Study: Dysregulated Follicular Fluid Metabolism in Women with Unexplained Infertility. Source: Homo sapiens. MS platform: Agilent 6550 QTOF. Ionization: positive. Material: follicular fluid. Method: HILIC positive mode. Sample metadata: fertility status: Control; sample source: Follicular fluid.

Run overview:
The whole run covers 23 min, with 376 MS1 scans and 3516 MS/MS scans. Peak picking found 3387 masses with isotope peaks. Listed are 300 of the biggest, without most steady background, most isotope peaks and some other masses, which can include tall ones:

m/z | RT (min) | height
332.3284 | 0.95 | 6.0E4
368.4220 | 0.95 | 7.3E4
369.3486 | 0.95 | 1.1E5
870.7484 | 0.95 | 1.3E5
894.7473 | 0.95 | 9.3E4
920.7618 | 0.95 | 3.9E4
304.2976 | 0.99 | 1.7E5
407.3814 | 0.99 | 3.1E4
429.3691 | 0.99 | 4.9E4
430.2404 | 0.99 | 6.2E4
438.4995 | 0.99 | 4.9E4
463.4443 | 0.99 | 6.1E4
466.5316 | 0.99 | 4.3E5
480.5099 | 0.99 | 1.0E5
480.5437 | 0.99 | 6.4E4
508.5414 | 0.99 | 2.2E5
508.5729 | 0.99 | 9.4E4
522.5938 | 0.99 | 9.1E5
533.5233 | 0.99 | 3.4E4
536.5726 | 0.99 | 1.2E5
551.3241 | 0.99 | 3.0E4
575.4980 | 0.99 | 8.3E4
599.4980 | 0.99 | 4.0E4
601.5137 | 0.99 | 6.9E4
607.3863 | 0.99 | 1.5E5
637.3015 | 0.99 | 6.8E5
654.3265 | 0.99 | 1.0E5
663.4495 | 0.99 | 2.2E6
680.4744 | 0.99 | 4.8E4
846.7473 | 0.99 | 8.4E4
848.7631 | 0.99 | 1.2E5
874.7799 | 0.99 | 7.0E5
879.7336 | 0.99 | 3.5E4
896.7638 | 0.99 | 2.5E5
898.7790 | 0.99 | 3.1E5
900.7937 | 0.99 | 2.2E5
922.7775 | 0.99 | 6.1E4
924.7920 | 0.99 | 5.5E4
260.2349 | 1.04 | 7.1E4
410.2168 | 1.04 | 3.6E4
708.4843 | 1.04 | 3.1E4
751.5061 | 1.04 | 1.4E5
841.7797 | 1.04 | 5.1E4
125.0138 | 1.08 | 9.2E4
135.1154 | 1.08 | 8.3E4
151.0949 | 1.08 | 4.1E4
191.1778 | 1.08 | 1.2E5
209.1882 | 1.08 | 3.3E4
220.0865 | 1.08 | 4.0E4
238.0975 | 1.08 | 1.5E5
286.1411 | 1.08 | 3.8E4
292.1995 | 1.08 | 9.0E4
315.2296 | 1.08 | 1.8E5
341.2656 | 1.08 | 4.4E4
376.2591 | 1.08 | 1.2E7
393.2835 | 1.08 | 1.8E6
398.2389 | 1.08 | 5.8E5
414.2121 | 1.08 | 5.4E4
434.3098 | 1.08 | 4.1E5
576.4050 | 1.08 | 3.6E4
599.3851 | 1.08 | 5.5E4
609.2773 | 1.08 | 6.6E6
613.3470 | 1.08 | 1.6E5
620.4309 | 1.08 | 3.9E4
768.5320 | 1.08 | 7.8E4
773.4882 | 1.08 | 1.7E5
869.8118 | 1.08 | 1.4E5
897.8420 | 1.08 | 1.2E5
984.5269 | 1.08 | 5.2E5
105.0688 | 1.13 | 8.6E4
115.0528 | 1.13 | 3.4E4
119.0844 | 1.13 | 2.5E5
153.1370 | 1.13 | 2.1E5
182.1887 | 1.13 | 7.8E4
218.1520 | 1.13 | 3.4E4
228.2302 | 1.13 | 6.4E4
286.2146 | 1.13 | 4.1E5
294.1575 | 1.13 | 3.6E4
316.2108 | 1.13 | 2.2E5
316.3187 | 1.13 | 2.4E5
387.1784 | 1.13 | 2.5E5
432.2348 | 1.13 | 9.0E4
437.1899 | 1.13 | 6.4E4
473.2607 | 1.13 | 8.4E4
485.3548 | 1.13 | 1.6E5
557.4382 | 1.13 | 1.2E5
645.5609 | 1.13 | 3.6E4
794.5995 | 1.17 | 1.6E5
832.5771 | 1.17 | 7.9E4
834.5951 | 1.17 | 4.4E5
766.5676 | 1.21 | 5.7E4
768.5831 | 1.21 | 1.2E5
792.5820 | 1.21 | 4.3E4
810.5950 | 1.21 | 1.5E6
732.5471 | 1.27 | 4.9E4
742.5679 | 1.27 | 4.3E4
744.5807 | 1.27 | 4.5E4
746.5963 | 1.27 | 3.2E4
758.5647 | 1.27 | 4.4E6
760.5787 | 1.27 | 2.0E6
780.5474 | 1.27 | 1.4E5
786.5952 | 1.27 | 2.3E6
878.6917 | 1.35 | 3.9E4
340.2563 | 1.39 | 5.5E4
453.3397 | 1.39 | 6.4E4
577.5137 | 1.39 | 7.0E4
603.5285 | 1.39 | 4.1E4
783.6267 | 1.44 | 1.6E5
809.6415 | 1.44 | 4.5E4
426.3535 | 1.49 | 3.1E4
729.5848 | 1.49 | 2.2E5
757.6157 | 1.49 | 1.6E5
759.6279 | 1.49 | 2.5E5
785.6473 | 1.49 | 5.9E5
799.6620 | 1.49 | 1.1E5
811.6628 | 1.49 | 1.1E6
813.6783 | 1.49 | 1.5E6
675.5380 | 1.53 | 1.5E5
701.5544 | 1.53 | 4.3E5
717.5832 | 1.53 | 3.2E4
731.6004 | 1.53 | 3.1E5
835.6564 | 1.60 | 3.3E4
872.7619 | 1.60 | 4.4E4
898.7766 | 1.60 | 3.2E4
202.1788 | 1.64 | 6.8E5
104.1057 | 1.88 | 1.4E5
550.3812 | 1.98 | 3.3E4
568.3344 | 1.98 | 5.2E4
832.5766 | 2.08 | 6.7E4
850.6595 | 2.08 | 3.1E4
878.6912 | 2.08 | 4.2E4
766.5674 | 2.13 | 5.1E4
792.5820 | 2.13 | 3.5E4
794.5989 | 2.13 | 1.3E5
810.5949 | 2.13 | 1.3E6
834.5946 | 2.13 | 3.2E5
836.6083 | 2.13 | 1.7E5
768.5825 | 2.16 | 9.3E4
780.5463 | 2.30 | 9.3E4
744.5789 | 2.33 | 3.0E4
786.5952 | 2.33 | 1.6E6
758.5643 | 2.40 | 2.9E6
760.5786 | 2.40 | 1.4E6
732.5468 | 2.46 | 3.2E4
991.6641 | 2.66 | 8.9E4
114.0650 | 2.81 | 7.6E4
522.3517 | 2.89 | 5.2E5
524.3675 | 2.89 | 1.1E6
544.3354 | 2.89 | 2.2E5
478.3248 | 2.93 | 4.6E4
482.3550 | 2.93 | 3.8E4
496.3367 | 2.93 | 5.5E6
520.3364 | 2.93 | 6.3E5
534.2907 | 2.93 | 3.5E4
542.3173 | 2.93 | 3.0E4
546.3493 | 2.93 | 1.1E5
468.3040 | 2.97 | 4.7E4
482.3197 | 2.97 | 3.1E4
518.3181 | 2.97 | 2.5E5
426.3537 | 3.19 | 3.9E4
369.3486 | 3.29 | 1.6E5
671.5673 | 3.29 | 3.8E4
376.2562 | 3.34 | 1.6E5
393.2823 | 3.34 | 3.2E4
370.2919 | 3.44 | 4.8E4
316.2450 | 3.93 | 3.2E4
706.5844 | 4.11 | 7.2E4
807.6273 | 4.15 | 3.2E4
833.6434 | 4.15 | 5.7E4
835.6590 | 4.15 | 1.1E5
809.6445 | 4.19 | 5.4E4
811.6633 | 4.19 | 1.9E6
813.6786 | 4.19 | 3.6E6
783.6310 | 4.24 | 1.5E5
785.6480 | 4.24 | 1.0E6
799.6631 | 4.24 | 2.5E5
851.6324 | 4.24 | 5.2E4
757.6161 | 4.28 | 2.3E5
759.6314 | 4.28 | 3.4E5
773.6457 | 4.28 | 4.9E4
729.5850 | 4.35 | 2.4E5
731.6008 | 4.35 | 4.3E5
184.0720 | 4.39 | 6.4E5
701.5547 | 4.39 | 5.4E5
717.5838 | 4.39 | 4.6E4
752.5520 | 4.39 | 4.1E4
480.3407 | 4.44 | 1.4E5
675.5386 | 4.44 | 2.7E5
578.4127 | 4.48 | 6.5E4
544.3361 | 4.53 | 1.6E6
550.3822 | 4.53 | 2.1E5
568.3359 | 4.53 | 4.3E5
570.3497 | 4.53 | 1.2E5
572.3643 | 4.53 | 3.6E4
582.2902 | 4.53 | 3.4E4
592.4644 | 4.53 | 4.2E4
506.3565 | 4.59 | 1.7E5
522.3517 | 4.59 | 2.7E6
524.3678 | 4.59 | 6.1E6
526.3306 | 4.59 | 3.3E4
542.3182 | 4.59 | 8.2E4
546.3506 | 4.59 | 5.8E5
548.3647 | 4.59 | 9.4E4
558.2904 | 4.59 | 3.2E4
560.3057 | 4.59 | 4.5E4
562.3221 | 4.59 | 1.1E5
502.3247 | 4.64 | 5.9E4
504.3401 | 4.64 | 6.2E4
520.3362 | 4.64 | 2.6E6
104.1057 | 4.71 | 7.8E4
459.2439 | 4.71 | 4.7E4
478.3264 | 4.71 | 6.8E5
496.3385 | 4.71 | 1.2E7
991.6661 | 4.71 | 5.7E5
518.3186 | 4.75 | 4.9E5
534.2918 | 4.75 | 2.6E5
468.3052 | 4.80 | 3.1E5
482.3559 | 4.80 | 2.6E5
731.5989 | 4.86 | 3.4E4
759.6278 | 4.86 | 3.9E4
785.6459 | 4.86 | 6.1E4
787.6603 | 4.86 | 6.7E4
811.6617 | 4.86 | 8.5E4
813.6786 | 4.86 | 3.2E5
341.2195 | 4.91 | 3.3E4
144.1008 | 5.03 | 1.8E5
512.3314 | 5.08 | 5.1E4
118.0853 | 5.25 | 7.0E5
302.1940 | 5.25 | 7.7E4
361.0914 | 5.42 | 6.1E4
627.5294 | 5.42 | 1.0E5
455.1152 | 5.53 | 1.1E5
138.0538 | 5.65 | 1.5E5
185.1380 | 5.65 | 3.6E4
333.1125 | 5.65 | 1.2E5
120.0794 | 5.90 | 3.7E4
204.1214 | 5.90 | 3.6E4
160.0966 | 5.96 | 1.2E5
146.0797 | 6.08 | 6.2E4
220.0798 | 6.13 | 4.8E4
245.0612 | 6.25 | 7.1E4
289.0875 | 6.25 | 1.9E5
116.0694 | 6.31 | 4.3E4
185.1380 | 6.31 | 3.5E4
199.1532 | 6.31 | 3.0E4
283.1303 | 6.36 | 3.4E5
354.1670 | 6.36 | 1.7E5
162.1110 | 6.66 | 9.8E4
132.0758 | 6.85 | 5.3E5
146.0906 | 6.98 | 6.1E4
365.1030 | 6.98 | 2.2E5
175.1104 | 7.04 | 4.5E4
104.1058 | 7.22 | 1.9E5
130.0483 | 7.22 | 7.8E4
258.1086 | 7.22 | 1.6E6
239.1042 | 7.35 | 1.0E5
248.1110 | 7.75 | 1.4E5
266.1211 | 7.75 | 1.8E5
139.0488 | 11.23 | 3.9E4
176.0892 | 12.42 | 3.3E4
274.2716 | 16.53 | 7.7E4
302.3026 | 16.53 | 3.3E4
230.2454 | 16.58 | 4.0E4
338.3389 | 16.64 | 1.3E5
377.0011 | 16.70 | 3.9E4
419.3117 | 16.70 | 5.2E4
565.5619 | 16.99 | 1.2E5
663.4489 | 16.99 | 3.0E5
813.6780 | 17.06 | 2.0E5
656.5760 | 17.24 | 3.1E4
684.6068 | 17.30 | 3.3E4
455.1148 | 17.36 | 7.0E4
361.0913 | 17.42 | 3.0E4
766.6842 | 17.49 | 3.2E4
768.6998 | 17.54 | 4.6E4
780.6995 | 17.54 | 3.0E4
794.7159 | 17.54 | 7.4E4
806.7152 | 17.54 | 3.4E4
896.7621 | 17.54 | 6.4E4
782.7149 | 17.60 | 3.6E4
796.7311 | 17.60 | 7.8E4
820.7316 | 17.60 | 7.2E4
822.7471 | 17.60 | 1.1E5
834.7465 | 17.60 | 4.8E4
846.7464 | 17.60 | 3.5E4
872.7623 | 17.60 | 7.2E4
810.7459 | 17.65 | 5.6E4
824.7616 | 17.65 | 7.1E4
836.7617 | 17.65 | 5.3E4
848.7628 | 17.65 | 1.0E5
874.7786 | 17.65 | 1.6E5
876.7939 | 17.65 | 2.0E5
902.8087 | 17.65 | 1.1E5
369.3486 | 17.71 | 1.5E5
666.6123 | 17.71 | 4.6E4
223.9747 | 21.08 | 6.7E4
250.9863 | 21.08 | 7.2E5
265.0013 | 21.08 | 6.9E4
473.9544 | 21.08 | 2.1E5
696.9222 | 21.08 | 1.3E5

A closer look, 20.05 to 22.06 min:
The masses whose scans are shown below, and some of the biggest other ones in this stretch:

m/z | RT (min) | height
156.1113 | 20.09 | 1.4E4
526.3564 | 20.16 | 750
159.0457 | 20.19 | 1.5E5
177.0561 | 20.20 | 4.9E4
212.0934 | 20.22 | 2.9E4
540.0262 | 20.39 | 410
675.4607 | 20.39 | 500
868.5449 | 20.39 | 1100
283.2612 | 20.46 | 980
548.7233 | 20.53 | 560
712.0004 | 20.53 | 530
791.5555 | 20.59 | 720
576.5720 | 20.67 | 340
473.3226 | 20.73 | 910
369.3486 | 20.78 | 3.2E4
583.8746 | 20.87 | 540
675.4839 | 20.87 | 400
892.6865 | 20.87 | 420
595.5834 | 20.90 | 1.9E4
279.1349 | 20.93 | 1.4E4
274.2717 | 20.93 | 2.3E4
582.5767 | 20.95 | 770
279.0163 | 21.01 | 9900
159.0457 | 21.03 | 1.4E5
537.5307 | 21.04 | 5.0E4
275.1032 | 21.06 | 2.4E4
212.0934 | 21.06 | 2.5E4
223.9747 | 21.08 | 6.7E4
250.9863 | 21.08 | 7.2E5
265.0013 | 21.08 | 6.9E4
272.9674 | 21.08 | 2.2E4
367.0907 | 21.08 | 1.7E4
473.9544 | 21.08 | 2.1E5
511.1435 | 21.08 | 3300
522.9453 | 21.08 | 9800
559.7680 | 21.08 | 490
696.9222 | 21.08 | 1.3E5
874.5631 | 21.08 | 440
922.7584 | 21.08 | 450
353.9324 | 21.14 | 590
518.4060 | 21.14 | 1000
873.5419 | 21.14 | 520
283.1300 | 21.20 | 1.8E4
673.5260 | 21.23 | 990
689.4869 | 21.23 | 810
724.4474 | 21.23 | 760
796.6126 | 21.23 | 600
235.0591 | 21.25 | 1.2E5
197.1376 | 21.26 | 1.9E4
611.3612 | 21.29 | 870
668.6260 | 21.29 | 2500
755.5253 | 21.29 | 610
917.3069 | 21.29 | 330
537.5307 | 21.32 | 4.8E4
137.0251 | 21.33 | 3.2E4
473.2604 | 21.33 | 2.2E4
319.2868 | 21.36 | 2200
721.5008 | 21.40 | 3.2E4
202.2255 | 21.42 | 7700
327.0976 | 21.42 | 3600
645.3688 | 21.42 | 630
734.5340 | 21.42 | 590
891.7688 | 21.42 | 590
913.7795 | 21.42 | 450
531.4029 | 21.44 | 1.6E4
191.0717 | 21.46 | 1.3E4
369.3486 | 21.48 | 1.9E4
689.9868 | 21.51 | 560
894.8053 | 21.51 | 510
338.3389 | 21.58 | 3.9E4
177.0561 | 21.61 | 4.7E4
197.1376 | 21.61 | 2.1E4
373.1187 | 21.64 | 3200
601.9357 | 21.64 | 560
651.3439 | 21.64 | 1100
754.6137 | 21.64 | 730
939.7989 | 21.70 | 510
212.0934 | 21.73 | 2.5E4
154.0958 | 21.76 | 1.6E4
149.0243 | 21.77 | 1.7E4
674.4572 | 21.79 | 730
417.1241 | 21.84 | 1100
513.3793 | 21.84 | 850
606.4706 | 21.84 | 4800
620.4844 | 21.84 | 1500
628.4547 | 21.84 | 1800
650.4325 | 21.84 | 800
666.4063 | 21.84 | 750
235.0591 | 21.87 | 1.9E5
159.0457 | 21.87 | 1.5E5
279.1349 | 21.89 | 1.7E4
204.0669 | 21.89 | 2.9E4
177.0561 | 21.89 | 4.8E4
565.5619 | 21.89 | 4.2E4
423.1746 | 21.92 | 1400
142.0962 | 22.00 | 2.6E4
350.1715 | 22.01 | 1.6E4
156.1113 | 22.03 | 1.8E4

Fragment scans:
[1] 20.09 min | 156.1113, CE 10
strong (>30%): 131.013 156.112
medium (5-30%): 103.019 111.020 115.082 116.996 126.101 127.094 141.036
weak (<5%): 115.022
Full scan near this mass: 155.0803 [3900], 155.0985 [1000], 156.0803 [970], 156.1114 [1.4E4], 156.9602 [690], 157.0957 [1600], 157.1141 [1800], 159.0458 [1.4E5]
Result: Precursor loses CH2O to 126.101. Small ions: 126.101 C6H12N3+.

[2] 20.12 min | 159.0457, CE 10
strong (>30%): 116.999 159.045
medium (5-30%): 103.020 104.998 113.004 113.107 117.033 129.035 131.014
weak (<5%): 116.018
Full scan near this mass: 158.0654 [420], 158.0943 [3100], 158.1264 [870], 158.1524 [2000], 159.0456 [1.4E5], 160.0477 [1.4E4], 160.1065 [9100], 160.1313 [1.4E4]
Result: Precursor loses C2H4 to 131.014, CH2O to 129.035, C3H6 to 116.999, C2H6O to 113.004.

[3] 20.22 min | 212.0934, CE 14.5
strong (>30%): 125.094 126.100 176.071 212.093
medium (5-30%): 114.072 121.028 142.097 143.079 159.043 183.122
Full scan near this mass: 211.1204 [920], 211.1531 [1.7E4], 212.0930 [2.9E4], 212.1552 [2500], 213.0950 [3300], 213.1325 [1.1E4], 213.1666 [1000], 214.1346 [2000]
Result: No confident match or formula.

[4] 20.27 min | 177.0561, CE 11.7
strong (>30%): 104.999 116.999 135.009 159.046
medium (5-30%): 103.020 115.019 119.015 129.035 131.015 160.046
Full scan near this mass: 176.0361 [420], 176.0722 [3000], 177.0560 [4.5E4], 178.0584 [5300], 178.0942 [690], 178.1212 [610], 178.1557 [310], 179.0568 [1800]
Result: Reads as aluminium adduct ion (AlC5H12NO4+). Estimated probability 0.73.

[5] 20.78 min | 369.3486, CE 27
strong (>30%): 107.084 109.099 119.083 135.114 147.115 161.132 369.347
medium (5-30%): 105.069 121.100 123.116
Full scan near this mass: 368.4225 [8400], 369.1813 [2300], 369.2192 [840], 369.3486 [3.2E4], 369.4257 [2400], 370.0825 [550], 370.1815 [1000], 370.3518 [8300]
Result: The ion is C27H45+. This scan alone may not settle the call.

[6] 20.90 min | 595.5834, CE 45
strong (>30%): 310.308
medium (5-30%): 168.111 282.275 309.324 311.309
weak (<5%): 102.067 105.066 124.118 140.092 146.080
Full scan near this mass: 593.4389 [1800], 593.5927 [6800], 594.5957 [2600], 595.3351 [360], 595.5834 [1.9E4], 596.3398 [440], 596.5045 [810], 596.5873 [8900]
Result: Small ions: 168.111 C8H14N3O+. Formula candidates: C36H75N4O2+ 0.14.

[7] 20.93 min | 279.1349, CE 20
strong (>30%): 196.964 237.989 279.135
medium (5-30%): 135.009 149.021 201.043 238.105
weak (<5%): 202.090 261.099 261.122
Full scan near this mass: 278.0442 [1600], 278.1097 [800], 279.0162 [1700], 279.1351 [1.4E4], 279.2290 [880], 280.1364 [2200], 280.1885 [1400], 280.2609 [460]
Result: Unassigned.

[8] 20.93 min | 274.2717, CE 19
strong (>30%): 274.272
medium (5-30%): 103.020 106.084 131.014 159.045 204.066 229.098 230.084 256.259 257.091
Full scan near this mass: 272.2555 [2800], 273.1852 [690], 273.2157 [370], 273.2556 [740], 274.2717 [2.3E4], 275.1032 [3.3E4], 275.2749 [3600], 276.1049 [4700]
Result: C16H36NO2+; most likely C16H35NO2 as [M+H]+. No structure assigned.

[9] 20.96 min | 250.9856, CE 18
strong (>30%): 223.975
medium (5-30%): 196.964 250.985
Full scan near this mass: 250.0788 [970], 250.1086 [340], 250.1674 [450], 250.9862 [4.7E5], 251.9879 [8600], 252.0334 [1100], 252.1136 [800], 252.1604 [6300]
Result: Likely inorganic or metal-containing ion. This scan alone may not settle the call. Estimated probability 0.78.

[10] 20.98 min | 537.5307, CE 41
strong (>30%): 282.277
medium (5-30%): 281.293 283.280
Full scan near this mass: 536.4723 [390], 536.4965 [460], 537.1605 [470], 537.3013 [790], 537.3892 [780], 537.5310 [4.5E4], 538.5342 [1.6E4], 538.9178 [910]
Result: Tentatively N-[2-(hexadecanoylamino)ethyl]hexadecanamide, CCCCCCCCCCCCCCCC(=O)NCCNC(=O)CCCCCCCCCCCCCCC or a related isomer (C34H68N2O2, [M+H]+). Estimated probability 0.66. Likely class: Fatty Acyls.
Assigned peaks: 281.293: C18H37N2+; 282.277: C18H36NO+

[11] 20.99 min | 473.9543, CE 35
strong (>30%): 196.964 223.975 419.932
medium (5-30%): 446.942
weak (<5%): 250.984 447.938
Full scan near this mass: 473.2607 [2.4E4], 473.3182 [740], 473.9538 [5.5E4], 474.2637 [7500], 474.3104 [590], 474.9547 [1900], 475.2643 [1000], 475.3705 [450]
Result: Likely inorganic or metal-containing ion. Estimated probability 0.80.

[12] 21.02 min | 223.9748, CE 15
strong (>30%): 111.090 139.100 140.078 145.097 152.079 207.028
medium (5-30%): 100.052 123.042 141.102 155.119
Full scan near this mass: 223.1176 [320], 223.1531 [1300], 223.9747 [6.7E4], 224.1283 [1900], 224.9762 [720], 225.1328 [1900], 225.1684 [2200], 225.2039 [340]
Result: No annotation.

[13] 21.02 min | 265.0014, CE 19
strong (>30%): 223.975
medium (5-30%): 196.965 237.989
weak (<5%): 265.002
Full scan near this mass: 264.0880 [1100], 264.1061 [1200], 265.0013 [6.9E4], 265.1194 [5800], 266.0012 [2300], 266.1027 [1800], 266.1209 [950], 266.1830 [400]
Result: No confident match or formula.

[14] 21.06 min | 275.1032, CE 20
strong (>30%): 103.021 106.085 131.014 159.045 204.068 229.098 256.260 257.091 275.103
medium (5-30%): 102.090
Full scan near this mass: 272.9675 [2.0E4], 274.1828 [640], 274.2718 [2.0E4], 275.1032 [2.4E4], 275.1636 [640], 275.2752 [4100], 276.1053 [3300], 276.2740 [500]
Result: Precursor loses H2O to 257.091, CH2O2 to 229.098. Small ions: 106.085 C4H12NO2+, 102.090 C5H12NO+.

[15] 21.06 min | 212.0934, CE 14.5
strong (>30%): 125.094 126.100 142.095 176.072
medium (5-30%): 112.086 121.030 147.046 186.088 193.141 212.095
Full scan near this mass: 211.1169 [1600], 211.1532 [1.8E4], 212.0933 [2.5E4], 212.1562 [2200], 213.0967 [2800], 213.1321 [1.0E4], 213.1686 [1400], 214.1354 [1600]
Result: Precursor loses 2 H2O to 176.072, C3H9NO2 to 121.030.

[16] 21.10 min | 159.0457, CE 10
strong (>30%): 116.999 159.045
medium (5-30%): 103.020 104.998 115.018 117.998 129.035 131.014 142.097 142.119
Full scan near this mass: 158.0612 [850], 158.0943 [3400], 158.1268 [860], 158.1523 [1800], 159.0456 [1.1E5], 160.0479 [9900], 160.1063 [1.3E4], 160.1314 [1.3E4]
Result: Precursor loses C2H4 to 131.014, CH2O to 129.035, C3H6 to 116.999.

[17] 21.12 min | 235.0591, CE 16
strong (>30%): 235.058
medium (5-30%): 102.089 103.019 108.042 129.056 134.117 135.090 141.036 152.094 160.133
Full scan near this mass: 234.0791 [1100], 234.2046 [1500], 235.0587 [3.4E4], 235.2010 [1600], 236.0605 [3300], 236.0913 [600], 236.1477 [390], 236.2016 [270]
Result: Unknown.

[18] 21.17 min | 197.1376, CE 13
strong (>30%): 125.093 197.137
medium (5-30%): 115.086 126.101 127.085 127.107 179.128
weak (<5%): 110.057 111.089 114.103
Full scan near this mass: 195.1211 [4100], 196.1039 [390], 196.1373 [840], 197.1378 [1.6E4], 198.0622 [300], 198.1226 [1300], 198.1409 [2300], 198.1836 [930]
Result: Precursor loses H2O to 179.128. Small ions: 127.085 C6H11N2O+, 115.086 C5H11N2O+.

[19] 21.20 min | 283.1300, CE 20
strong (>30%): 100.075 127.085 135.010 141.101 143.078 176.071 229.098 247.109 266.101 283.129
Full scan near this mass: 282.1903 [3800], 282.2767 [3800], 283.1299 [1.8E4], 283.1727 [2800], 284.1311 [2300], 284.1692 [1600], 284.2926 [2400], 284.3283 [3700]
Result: C10H23N2O5S+; most likely C10H22N2O5S as [M+H]+. No structure assigned. Estimated probability 0.72.
Assigned peaks: 100.075: C5H10NO+; 127.085: C6H11N2O+; 135.010: C4H7O3S+; 141.101: C7H13N2O+; 229.098: C10H17N2O2S+ (3 H2O lost); 247.109: C10H19N2O3S+ (2 H2O lost); 283.129: C10H23N2O5S+ precursor

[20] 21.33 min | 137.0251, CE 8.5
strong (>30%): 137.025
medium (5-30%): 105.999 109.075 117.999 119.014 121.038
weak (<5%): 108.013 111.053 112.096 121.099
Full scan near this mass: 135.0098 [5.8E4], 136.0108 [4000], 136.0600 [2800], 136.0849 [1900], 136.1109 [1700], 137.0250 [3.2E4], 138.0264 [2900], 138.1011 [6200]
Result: Ion formula probably C4H9O3S+. This scan alone may not settle the call.

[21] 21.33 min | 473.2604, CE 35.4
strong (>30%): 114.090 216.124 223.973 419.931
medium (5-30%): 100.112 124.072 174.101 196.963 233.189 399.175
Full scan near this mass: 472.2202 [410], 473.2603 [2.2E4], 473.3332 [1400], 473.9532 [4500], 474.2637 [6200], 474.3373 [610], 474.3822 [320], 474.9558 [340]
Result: Small ions: 174.101 C10H12N3+, 114.090 C6H12NO+.

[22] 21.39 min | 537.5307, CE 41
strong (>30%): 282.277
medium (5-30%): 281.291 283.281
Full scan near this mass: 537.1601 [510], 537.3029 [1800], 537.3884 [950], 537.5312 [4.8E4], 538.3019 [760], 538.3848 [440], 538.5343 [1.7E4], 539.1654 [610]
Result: Tentatively N-[2-(hexadecanoylamino)ethyl]hexadecanamide, CCCCCCCCCCCCCCCC(=O)NCCNC(=O)CCCCCCCCCCCCCCC or a related isomer (C34H68N2O2, [M+H]+). Estimated probability 0.62. Likely class: Fatty Acyls. This scan alone may not settle the call.
Assigned peaks: 282.277: C18H36NO+

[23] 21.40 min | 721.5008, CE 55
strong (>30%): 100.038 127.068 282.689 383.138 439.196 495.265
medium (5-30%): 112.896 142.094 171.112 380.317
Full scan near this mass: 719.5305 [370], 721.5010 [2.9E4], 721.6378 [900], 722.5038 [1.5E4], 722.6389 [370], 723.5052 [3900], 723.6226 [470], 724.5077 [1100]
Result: Unassigned.

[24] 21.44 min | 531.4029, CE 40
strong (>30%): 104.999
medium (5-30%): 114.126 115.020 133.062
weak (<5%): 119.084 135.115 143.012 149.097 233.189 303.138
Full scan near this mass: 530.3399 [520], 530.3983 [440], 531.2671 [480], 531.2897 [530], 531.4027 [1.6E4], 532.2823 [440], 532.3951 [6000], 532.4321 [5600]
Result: Ion formula probably C30H59O5S+. This spectrum alone may not be enough to confirm it. Estimated probability 0.77.
Chance of each structure for C30H58O5S [M+H]+: Didodecyl 3,3'-sulphinylbispropionate, CCCCCCCCCCCCOC(=O)CC[S+]([O-])CCC(=O)OCCCCCCCCCCCC, p=0.10; CCCCCCCCCCCCOC(=O)CCSCC(O)C(=O)OCCCCCCCCCCCC, p=0.08; CCCCCCCCCCCCOC(=O)CCSCCC(=O)OCCCCCCCCCCCCO (in silico), p=0.04; CCCCCCCCCCCCOC(=O)CCSCCC(OCCCCCCCCCCCC)=[O+][O-], p=0.03; CCCCCCCCCCCCOC(=O)CCSCCC(=O)OCCCCCCC(O)CCCCC, p=0.03; not listed, p=0.72
Assigned peaks: 104.999: C3H5O2S+; 115.020: C5H7OS+; 119.084: C9H11+; 149.097: C7H17OS+

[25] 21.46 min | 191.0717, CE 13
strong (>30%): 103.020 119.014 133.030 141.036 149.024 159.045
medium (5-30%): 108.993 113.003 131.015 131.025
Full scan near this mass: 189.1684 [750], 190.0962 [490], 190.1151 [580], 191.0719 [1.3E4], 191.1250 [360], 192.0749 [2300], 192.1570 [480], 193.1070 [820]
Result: Precursor loses CH4O to 159.045, C3H6 to 149.024.

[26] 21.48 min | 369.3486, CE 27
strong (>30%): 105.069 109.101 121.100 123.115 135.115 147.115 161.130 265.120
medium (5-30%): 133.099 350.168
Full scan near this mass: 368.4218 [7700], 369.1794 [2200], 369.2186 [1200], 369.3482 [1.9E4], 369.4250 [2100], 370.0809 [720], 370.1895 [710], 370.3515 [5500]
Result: The ion is C27H45+.

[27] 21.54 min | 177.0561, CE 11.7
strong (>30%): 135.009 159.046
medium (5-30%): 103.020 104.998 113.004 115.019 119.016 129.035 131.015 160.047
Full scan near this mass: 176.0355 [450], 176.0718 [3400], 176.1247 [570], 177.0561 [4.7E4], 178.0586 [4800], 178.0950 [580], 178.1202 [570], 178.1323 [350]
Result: Reads as aluminium adduct ion (AlC5H12NO4+). Estimated probability 0.73.

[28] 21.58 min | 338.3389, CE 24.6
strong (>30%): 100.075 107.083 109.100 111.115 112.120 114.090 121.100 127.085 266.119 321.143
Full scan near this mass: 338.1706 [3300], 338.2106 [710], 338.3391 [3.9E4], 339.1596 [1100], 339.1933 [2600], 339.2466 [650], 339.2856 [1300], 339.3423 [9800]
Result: Ion formula probably C22H44NO+. Much of the strong signal is not assigned to this ion.

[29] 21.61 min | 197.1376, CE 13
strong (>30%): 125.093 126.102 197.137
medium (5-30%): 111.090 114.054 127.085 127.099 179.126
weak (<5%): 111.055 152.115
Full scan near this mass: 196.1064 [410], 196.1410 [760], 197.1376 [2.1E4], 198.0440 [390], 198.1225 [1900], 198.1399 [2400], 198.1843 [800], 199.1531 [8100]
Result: Precursor loses H2O to 179.126, CH3NO to 152.115. Formula candidates: C9H17N4O+ 0.80. If right, neutral C9H16N4O, [M+H]+. Under C9H17N4O+: fragment formulas: 127.085 C6H11N2O+, 126.102 C6H12N3+, 111.090 C6H11N2+.

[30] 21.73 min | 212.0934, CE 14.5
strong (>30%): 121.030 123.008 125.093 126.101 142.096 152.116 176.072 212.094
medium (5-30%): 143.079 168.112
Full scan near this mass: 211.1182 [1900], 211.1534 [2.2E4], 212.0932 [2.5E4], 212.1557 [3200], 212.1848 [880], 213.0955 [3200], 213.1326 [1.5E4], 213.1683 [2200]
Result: Precursor loses 2 H2O to 176.072, C3H9NO2 to 121.030. Small ions: 126.101 C6H12N3+.

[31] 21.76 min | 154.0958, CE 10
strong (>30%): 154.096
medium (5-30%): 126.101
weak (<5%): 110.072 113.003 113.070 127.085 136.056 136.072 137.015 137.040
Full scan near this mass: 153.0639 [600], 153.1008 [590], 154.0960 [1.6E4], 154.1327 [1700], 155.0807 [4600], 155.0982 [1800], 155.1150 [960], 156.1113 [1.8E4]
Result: Ion formula probably C7H12N3O+. This scan alone may not settle the call. Estimated probability 0.72.
Assigned peaks: 113.070: C5H9N2O+ (C2H3N lost); 126.101: C6H12N3+ (CO lost); 127.085: C6H11N2O+ (HCN lost); 154.096: C7H12N3O+ precursor

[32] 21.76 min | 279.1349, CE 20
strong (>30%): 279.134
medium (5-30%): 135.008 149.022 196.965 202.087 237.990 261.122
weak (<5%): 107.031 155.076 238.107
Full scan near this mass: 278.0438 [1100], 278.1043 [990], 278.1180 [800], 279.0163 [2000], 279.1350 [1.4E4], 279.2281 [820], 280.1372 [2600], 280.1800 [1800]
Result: No annotation.

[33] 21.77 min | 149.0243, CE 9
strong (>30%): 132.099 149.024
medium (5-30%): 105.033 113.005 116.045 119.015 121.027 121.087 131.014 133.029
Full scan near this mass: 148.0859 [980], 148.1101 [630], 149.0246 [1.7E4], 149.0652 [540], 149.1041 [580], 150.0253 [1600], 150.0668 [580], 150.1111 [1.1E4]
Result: Precursor loses H2O to 131.014.

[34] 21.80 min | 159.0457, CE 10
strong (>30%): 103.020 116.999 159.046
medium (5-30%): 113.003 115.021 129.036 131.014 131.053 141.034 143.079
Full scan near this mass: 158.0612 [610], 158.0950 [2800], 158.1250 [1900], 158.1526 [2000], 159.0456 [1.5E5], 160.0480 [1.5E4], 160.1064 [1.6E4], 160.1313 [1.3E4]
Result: Precursor loses H2O to 141.034, C2H4 to 131.014, CH2O to 129.036, C3H6 to 116.999.

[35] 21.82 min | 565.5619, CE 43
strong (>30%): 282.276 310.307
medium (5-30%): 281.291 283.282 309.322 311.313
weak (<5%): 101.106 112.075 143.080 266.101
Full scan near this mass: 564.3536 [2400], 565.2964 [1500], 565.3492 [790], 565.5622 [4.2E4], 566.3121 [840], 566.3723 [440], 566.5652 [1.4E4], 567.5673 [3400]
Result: Likely N-[2-(hexadecanoylamino)ethyl]octadecanamide, CCCCCCCCCCCCCCCCCC(=O)NCCNC(=O)CCCCCCCCCCCCCCC or a close isomer (C36H72N2O2, [M+H]+). Estimated probability 0.71.
Assigned peaks: 143.080: C6H11N2O2+; 282.276: C18H36NO+; 310.307: C20H40NO+

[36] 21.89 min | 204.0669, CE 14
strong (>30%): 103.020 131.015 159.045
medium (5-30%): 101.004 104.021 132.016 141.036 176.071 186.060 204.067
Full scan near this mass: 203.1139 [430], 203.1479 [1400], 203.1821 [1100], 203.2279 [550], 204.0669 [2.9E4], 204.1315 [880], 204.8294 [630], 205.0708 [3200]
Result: Precursor loses CH3NO to 159.045.

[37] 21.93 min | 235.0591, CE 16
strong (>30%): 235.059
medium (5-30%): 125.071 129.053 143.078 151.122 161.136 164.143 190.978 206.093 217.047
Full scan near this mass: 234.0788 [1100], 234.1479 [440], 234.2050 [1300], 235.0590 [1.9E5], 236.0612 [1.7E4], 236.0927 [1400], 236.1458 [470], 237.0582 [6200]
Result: Precursor loses H2O to 217.047. Small ions: 129.053 C6H9O3+.

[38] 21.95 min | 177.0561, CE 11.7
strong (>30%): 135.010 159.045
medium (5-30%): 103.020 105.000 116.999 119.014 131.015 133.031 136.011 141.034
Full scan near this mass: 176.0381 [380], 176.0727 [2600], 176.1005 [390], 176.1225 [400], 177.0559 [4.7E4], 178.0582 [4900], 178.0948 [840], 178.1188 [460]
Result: Reads as aluminium adduct ion (AlC5H12NO4+). Estimated probability 0.73.

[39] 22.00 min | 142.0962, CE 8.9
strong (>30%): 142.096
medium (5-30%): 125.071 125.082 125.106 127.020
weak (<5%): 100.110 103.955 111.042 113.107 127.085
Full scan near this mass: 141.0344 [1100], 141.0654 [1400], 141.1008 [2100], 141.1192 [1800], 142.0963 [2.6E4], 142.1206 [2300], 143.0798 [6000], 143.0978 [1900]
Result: The ion is C6H12N3O+. This scan alone may not settle the call.

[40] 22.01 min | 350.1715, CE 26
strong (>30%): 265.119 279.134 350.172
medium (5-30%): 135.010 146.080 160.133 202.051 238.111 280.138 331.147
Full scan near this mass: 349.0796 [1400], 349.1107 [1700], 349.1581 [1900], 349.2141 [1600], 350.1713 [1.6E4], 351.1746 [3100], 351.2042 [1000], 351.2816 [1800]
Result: Small ions: 146.080 C6H12NO3+.

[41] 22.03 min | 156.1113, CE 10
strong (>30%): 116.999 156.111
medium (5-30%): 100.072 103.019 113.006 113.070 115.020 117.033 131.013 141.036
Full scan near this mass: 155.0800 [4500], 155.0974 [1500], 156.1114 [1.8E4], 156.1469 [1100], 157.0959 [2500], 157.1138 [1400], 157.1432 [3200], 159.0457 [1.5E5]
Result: Small ions: 113.070 C5H9N2O+.

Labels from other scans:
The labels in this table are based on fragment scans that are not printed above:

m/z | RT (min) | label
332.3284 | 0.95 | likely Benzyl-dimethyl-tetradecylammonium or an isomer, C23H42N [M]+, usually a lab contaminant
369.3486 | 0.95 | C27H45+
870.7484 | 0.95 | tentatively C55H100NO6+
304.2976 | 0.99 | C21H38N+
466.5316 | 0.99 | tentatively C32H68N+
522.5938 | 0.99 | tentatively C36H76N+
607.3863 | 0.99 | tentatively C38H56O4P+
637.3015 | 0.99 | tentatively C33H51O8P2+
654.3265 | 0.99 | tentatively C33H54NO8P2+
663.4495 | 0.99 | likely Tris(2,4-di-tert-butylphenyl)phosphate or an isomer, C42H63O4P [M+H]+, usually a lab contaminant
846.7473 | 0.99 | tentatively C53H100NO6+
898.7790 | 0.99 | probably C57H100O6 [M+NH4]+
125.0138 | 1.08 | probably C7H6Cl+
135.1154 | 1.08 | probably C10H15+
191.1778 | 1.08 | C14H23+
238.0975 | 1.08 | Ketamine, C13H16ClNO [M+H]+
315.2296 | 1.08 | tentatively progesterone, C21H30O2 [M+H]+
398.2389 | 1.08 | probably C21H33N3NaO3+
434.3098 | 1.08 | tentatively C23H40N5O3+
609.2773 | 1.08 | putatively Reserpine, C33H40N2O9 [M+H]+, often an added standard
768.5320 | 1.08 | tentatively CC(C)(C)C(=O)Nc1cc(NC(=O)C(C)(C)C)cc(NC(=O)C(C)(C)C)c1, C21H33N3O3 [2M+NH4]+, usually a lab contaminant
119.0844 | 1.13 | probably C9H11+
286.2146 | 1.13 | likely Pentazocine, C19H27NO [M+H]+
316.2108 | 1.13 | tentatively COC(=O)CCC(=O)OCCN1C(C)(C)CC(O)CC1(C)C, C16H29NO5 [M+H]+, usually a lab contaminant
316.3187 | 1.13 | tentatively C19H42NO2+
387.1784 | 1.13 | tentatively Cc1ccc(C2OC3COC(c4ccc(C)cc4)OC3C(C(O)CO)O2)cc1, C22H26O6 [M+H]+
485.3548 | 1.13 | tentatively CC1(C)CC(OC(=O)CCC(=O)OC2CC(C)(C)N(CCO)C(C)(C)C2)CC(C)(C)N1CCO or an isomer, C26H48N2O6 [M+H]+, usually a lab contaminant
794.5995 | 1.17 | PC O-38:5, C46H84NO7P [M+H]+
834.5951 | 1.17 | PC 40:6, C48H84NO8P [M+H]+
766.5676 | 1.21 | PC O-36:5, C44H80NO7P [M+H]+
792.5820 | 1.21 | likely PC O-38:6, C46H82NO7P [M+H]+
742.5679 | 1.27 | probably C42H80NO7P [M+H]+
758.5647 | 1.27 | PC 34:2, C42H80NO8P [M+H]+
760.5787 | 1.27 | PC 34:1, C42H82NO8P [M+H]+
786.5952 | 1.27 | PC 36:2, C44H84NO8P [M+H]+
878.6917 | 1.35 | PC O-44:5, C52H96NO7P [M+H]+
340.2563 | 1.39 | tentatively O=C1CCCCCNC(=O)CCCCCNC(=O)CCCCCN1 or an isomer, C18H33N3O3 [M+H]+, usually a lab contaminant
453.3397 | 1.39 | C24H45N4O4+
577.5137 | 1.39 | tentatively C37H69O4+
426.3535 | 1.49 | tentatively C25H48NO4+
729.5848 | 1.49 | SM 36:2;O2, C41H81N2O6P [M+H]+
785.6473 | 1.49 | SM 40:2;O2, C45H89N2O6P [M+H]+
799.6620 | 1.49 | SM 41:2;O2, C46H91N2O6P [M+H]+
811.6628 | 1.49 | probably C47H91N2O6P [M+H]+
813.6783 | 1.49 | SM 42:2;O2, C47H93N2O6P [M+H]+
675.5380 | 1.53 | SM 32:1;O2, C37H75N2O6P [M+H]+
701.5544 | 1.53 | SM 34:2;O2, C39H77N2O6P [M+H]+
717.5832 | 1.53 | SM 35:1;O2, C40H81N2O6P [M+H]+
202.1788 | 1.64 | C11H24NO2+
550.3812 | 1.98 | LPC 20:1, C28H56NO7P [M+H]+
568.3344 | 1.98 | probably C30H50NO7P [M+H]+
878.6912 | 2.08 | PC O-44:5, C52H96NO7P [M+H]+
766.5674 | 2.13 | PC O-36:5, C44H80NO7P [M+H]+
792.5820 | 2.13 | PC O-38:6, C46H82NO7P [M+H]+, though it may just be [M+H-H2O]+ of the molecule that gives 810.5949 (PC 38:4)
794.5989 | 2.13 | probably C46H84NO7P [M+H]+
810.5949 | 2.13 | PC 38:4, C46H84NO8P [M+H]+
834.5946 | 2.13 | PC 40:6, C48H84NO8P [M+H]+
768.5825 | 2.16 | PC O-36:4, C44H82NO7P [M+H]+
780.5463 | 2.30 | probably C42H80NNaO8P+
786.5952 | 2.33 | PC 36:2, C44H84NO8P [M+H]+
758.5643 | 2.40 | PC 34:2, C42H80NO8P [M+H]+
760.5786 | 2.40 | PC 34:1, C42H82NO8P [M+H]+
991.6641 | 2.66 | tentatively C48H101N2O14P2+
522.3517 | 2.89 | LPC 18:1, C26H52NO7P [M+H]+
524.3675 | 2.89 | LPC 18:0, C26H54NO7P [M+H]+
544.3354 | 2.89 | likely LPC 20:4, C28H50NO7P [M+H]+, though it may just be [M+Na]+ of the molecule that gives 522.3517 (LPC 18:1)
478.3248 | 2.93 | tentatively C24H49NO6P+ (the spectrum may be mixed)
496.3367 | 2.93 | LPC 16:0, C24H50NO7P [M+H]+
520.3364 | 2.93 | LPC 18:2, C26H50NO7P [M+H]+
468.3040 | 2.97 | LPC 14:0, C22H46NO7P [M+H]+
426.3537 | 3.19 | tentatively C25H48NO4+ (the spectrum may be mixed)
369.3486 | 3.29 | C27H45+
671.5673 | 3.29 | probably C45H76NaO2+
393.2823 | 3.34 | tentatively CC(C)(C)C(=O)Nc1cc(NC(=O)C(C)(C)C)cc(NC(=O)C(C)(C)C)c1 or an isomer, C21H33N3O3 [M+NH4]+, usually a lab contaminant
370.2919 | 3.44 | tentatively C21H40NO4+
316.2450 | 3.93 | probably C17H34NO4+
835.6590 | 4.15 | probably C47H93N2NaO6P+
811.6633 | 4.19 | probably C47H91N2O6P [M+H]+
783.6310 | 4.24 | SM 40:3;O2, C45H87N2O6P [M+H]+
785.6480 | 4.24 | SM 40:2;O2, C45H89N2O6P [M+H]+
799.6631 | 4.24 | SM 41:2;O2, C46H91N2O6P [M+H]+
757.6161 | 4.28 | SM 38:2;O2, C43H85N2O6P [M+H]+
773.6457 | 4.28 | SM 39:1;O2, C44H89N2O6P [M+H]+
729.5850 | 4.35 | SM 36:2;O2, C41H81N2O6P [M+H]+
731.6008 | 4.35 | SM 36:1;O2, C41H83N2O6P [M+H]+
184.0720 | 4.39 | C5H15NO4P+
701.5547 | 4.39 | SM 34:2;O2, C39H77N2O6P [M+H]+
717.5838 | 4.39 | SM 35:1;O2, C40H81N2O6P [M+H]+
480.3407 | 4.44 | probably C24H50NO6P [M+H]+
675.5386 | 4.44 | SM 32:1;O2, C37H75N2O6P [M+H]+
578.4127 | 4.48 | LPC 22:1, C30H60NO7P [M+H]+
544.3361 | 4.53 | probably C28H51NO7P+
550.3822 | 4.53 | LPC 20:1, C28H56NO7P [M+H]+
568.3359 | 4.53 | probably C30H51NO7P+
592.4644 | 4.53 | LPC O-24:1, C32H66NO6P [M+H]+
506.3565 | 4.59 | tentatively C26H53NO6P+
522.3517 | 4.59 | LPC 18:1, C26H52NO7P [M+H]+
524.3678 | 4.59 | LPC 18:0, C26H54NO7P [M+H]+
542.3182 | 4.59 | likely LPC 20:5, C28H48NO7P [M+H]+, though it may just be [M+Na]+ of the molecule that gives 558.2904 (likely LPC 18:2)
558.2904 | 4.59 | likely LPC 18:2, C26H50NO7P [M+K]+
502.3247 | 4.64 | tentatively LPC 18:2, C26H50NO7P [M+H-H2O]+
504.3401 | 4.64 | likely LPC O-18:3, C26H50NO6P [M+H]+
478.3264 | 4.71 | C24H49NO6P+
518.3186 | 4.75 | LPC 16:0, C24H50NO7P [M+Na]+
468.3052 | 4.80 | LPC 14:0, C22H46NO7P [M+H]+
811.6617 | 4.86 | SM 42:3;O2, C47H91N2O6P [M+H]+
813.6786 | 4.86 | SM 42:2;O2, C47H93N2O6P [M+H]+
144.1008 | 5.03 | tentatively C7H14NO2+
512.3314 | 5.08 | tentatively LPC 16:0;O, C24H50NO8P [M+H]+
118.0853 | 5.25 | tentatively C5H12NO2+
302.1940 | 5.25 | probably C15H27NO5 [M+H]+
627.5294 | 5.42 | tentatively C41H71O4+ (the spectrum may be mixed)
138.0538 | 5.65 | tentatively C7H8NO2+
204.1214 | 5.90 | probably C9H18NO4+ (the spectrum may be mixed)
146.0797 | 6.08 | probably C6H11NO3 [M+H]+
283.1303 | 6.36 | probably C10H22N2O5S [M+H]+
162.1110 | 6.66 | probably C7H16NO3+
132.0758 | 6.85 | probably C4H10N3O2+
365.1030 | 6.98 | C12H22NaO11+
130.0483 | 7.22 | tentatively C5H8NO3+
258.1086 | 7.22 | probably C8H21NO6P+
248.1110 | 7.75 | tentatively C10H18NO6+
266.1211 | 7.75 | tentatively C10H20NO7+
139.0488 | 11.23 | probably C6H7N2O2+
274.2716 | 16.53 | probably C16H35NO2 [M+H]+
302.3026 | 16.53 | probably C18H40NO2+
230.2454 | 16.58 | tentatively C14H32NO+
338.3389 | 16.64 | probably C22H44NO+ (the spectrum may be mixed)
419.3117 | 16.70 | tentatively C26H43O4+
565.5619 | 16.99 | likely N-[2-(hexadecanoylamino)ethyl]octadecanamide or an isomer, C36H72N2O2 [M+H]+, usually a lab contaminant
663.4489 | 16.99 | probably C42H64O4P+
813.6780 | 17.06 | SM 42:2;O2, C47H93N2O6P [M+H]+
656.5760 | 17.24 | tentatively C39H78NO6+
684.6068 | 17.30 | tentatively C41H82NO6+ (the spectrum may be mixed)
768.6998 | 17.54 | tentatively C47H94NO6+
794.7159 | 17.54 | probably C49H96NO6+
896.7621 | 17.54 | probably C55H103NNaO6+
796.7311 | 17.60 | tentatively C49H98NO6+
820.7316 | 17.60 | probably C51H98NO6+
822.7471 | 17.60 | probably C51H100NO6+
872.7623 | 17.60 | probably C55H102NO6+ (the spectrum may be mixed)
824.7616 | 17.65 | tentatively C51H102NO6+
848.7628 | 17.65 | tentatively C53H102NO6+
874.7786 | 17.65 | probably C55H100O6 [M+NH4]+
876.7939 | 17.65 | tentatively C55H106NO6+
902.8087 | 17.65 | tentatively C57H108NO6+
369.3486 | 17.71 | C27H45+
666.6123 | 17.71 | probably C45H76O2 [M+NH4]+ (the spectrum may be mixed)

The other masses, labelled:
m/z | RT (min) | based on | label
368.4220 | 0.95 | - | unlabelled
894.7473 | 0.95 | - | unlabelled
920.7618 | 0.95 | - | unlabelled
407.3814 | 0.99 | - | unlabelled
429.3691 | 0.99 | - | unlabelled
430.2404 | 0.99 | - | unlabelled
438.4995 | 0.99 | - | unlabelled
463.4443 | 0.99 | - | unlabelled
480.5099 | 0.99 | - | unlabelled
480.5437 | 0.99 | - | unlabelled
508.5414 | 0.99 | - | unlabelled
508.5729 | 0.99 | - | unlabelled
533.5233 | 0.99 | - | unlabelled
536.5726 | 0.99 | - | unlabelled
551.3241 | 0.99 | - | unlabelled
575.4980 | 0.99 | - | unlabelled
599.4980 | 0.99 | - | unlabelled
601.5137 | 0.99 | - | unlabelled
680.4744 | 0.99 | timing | probably [M+NH4]+ of the molecule that gives 663.4495 (likely Tris(2,4-di-tert-butylphenyl)phosphate or an isomer), usually a lab contaminant
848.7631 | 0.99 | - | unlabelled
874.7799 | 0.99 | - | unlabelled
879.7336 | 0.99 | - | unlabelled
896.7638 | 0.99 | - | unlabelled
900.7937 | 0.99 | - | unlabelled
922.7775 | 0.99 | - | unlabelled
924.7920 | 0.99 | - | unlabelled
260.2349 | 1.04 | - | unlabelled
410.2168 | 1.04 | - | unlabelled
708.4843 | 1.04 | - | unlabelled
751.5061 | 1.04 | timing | probably [2M+H]+ of the molecule that gives 398.2389 (C21H33N3O3)
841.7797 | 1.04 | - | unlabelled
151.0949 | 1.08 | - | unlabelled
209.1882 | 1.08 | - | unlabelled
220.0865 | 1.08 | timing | probably [M+H-H2O]+ of the molecule that gives 238.0975 (Ketamine)
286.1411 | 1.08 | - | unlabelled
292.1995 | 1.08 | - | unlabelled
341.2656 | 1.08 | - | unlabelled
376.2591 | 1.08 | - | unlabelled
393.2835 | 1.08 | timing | probably [M+NH4]+ of the molecule that gives 768.5320 (C21H33N3O3), usually a lab contaminant
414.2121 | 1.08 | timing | probably [M+K]+ of the molecule that gives 398.2389 (C21H33N3O3)
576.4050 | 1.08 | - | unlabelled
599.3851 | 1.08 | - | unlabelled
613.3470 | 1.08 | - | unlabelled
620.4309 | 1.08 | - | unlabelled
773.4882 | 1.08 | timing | probably [2M+Na]+ of the molecule that gives 768.5320 (C21H33N3O3), usually a lab contaminant
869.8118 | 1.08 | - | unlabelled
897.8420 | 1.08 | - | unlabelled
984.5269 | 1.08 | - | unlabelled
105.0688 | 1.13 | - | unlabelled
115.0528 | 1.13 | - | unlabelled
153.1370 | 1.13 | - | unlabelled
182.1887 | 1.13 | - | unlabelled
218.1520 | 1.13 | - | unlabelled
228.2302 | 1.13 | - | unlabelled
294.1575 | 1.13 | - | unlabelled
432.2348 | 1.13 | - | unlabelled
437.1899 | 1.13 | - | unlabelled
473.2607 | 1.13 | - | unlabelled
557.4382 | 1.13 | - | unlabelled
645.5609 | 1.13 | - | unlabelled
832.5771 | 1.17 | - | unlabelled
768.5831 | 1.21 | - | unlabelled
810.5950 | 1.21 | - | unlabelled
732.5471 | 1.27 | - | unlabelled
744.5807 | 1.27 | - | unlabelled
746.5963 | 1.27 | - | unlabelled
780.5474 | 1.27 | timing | probably [M+Na]+ of the molecule that gives 758.5647 (PC 34:2)
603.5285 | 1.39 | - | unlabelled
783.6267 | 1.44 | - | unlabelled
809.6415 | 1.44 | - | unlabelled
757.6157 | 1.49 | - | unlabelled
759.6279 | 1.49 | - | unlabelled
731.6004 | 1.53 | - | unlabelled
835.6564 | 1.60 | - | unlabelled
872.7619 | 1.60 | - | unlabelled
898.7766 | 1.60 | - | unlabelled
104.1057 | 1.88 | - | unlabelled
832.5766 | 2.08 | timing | probably [M+Na]+ of the molecule that gives 810.5949 (PC 38:4)
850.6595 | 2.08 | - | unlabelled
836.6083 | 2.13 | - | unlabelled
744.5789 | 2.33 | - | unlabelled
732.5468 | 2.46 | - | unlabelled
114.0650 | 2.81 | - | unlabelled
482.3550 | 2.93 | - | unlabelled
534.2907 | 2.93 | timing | probably [M+K]+ of the molecule that gives 496.3367 (LPC 16:0)
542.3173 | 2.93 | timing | probably [M+Na]+ of the molecule that gives 520.3364 (LPC 18:2)
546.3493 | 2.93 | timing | probably [M+Na]+ of the molecule that gives 524.3675 (LPC 18:0)
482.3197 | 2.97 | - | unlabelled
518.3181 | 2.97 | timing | probably [M+Na]+ of the molecule that gives 496.3367 (LPC 16:0)
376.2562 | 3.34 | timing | probably [M+H]+ of the molecule that gives 393.2823 (C21H33N3O3), usually a lab contaminant
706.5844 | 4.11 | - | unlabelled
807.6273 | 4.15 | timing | probably [M+Na]+ of the molecule that gives 785.6480 (SM 40:2;O2)
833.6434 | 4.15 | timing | probably [M+Na]+ of the molecule that gives 811.6633 (C47H91N2O6P)
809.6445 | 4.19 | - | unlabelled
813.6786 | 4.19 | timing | probably [M+H]+ of the molecule that gives 835.6590 (C47H93N2O6P)
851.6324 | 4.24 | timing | probably [M+K]+ of the molecule that gives 835.6590 (C47H93N2O6P)
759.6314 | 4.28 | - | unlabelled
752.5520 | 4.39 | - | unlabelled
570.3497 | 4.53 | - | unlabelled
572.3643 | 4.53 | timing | probably [M+Na]+ of the molecule that gives 550.3822 (LPC 20:1)
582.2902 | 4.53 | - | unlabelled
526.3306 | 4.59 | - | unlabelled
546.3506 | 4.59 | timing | probably [M+Na]+ of the molecule that gives 524.3678 (LPC 18:0)
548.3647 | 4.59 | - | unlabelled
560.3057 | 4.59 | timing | probably [M+K]+ of the molecule that gives 522.3517 (LPC 18:1)
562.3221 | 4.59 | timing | probably [M+K]+ of the molecule that gives 524.3678 (LPC 18:0)
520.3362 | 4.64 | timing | probably [M+H]+ of the molecule that gives 558.2904 (likely LPC 18:2)
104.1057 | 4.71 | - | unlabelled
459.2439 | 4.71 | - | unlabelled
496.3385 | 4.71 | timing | probably [M+H]+ of the molecule that gives 518.3186 (LPC 16:0)
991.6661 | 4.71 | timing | probably [2M+H]+ of the molecule that gives 518.3186 (LPC 16:0)
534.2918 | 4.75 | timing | probably [M+K]+ of the molecule that gives 518.3186 (LPC 16:0)
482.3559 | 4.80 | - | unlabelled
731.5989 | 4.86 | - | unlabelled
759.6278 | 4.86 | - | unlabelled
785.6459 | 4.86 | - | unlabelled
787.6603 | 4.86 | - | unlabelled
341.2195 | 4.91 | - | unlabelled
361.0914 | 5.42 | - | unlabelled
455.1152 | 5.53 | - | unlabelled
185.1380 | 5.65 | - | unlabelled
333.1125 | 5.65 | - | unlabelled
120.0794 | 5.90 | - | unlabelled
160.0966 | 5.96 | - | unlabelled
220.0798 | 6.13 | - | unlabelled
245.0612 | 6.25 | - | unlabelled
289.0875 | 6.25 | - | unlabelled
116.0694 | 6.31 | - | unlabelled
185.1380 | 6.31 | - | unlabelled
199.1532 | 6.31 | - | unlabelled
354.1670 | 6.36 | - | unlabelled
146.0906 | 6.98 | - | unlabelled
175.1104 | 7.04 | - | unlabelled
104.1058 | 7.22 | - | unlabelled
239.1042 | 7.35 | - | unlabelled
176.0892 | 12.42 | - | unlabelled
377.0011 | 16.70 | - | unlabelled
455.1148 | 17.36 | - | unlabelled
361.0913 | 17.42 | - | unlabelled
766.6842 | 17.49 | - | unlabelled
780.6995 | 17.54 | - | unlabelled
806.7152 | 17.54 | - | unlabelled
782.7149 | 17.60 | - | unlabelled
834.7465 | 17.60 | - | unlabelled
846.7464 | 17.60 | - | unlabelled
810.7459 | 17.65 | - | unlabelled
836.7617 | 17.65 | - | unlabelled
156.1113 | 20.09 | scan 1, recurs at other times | unlabelled (perhaps background, or a peak's tail)
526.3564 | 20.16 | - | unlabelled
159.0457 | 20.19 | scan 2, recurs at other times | unlabelled (perhaps background, or a peak's tail)
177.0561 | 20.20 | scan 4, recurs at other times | probably an aluminium adduct ion (perhaps background, or a peak's tail)
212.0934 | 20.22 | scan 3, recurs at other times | unlabelled (perhaps background, or a peak's tail)
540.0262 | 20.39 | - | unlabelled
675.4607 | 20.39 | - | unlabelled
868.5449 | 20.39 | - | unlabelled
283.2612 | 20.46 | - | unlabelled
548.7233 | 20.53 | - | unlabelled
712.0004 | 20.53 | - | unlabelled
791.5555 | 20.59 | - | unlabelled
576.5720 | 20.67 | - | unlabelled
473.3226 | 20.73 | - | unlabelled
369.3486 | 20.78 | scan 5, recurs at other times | probably C27H45+ (perhaps background, or a peak's tail)
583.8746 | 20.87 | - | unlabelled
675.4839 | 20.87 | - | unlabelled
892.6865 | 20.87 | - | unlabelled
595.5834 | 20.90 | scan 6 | unlabelled
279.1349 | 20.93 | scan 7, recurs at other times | unlabelled (perhaps background, or a peak's tail)
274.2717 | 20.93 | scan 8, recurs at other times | probably C16H35NO2 [M+H]+ (perhaps background, or a peak's tail)
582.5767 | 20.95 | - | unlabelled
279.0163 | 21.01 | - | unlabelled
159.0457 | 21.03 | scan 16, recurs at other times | unlabelled (perhaps background, or a peak's tail)
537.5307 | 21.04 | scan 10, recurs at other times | tentatively N-[2-(hexadecanoylamino)ethyl]hexadecanamide or an isomer, C34H68N2O2 [M+H]+, usually a lab contaminant (perhaps background, or a peak's tail)
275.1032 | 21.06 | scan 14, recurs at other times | unlabelled (perhaps background, or a peak's tail)
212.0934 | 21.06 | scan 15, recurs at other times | unlabelled (perhaps background, or a peak's tail)
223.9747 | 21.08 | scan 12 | unlabelled
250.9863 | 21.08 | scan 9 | probably an inorganic or metal-containing ion
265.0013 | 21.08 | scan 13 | unlabelled
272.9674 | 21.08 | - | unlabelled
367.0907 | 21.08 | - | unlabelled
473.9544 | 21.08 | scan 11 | probably an inorganic or metal-containing ion
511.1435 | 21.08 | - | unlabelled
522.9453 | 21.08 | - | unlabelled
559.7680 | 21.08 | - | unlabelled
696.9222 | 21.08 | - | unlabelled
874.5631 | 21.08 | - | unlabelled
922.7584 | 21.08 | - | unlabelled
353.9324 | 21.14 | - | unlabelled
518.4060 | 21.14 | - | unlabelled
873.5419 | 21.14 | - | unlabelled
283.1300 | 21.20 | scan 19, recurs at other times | probably C10H22N2O5S [M+H]+ (perhaps background, or a peak's tail)
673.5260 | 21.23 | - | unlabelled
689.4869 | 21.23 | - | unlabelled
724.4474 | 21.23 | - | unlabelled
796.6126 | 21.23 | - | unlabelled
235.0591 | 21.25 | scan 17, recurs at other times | unlabelled (perhaps background, or a peak's tail)
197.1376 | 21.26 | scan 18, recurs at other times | unlabelled (perhaps background, or a peak's tail)
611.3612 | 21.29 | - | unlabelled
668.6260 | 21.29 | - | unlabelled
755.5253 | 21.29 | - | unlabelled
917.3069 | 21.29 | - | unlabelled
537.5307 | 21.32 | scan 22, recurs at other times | tentatively N-[2-(hexadecanoylamino)ethyl]hexadecanamide or an isomer, C34H68N2O2 [M+H]+, usually a lab contaminant (perhaps background, or a peak's tail)
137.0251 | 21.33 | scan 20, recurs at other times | tentatively C4H9O3S+ (perhaps background, or a peak's tail)
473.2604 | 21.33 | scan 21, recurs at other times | unlabelled (perhaps background, or a peak's tail)
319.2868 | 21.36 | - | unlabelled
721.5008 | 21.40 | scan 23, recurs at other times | unlabelled (perhaps background, or a peak's tail)
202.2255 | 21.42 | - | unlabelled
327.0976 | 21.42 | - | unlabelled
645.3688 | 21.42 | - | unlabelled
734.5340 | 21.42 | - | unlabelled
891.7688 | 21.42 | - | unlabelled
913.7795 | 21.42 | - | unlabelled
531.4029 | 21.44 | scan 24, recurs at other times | tentatively C30H59O5S+ (perhaps background, or a peak's tail)
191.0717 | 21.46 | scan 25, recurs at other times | unlabelled (perhaps background, or a peak's tail)
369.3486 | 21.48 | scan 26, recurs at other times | probably C27H45+ (perhaps background, or a peak's tail)
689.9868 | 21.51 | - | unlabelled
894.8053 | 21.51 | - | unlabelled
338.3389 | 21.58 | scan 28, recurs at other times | tentatively C22H44NO+ (the spectrum may be mixed) (perhaps background, or a peak's tail)
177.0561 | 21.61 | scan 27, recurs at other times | probably an aluminium adduct ion (perhaps background, or a peak's tail)
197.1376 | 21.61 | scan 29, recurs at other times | unlabelled (perhaps background, or a peak's tail)
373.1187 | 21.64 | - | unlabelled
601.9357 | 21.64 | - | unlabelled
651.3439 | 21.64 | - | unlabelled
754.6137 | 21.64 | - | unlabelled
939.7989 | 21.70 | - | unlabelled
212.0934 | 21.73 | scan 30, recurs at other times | unlabelled (perhaps background, or a peak's tail)
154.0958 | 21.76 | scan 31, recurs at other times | tentatively C7H12N3O+ (perhaps background, or a peak's tail)
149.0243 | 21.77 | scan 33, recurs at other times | unlabelled (perhaps background, or a peak's tail)
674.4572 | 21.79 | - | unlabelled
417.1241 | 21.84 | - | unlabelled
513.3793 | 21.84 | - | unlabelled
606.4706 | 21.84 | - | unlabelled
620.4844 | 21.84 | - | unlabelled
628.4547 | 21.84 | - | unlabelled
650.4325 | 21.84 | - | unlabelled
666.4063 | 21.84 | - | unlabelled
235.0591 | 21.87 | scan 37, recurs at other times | unlabelled (perhaps background, or a peak's tail)
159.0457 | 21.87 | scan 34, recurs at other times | unlabelled (perhaps background, or a peak's tail)
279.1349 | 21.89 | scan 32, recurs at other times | unlabelled (perhaps background, or a peak's tail)
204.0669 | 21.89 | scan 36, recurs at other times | unlabelled (perhaps background, or a peak's tail)
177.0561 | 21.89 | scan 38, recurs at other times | probably an aluminium adduct ion (perhaps background, or a peak's tail)
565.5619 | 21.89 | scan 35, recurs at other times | likely N-[2-(hexadecanoylamino)ethyl]octadecanamide or an isomer, C36H72N2O2 [M+H]+, usually a lab contaminant (perhaps background, or a peak's tail)
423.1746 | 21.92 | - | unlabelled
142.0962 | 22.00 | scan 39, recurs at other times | probably C6H12N3O+ (perhaps background, or a peak's tail)
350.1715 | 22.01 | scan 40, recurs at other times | unlabelled (perhaps background, or a peak's tail)
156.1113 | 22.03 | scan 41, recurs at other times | unlabelled (perhaps background, or a peak's tail)

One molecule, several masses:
- At 0.99 min, 2 masses probably come from one molecule, likely Tris(2,4-di-tert-butylphenyl)phosphate or an isomer (C42H63O4P), usually a lab contaminant: 663.4495 [M+H]+ and 680.4744 [M+NH4]+.
- At 1.08 min, 2 masses probably come from one molecule, Ketamine (C13H16ClNO): 238.0975 [M+H]+ and 220.0865 [M+H-H2O]+.
- At 1.08 min, 3 masses probably come from one molecule, tentatively CC(C)(C)C(=O)Nc1cc(NC(=O)C(C)(C)C)cc(NC(=O)C(C)(C)C)c1 (C21H33N3O3), usually a lab contaminant: 768.5320 [2M+NH4]+, 393.2835 [M+NH4]+ and 773.4882 [2M+Na]+.
- At 1.08 min, 3 masses probably come from one molecule, C21H33N3O3: 398.2389 [M+Na]+, 414.2121 [M+K]+ and 751.5061 [2M+H]+.
- At 1.27 min, 2 masses probably come from one molecule, PC 34:2 (C42H80NO8P): 758.5647 [M+H]+ and 780.5474 [M+Na]+.
- At 2.13 min, 2 masses probably come from one molecule, PC 38:4 (C46H84NO8P): 810.5949 [M+H]+ and 832.5766 [M+Na]+.
- At 2.89 min, 2 masses probably come from one molecule, LPC 18:0 (C26H54NO7P): 524.3675 [M+H]+ and 546.3493 [M+Na]+.
- At 2.93 min, 3 masses probably come from one molecule, LPC 16:0 (C24H50NO7P): 496.3367 [M+H]+, 518.3181 [M+Na]+ and 534.2907 [M+K]+.
- At 2.93 min, 2 masses probably come from one molecule, LPC 18:2 (C26H50NO7P): 520.3364 [M+H]+ and 542.3173 [M+Na]+.
- At 3.34 min, 2 masses probably come from one molecule, tentatively CC(C)(C)C(=O)Nc1cc(NC(=O)C(C)(C)C)cc(NC(=O)C(C)(C)C)c1 or an isomer (C21H33N3O3), usually a lab contaminant: 393.2823 [M+NH4]+ and 376.2562 [M+H]+.
- At 4.15 min, 3 masses probably come from one molecule, C47H93N2O6P: 835.6590 [M+Na]+, 813.6786 [M+H]+ and 851.6324 [M+K]+.
- At 4.19 min, 2 masses probably come from one molecule, C47H91N2O6P: 811.6633 [M+H]+ and 833.6434 [M+Na]+.
- At 4.24 min, 2 masses probably come from one molecule, SM 40:2;O2 (C45H89N2O6P): 785.6480 [M+H]+ and 807.6273 [M+Na]+.
- At 4.53 min, 2 masses probably come from one molecule, LPC 20:1 (C28H56NO7P): 550.3822 [M+H]+ and 572.3643 [M+Na]+.
- At 4.59 min, 3 masses probably come from one molecule, LPC 18:0 (C26H54NO7P): 524.3678 [M+H]+, 546.3506 [M+Na]+ and 562.3221 [M+K]+.
- At 4.59 min, 2 masses probably come from one molecule, LPC 18:1 (C26H52NO7P): 522.3517 [M+H]+ and 560.3057 [M+K]+.
- At 4.59 min, 2 masses probably come from one molecule, likely LPC 18:2 (C26H50NO7P): 558.2904 [M+K]+ and 520.3362 [M+H]+.
- At 4.75 min, 4 masses probably come from one molecule, LPC 16:0 (C24H50NO7P): 518.3186 [M+Na]+, 496.3385 [M+H]+, 534.2918 [M+K]+ and 991.6661 [2M+H]+.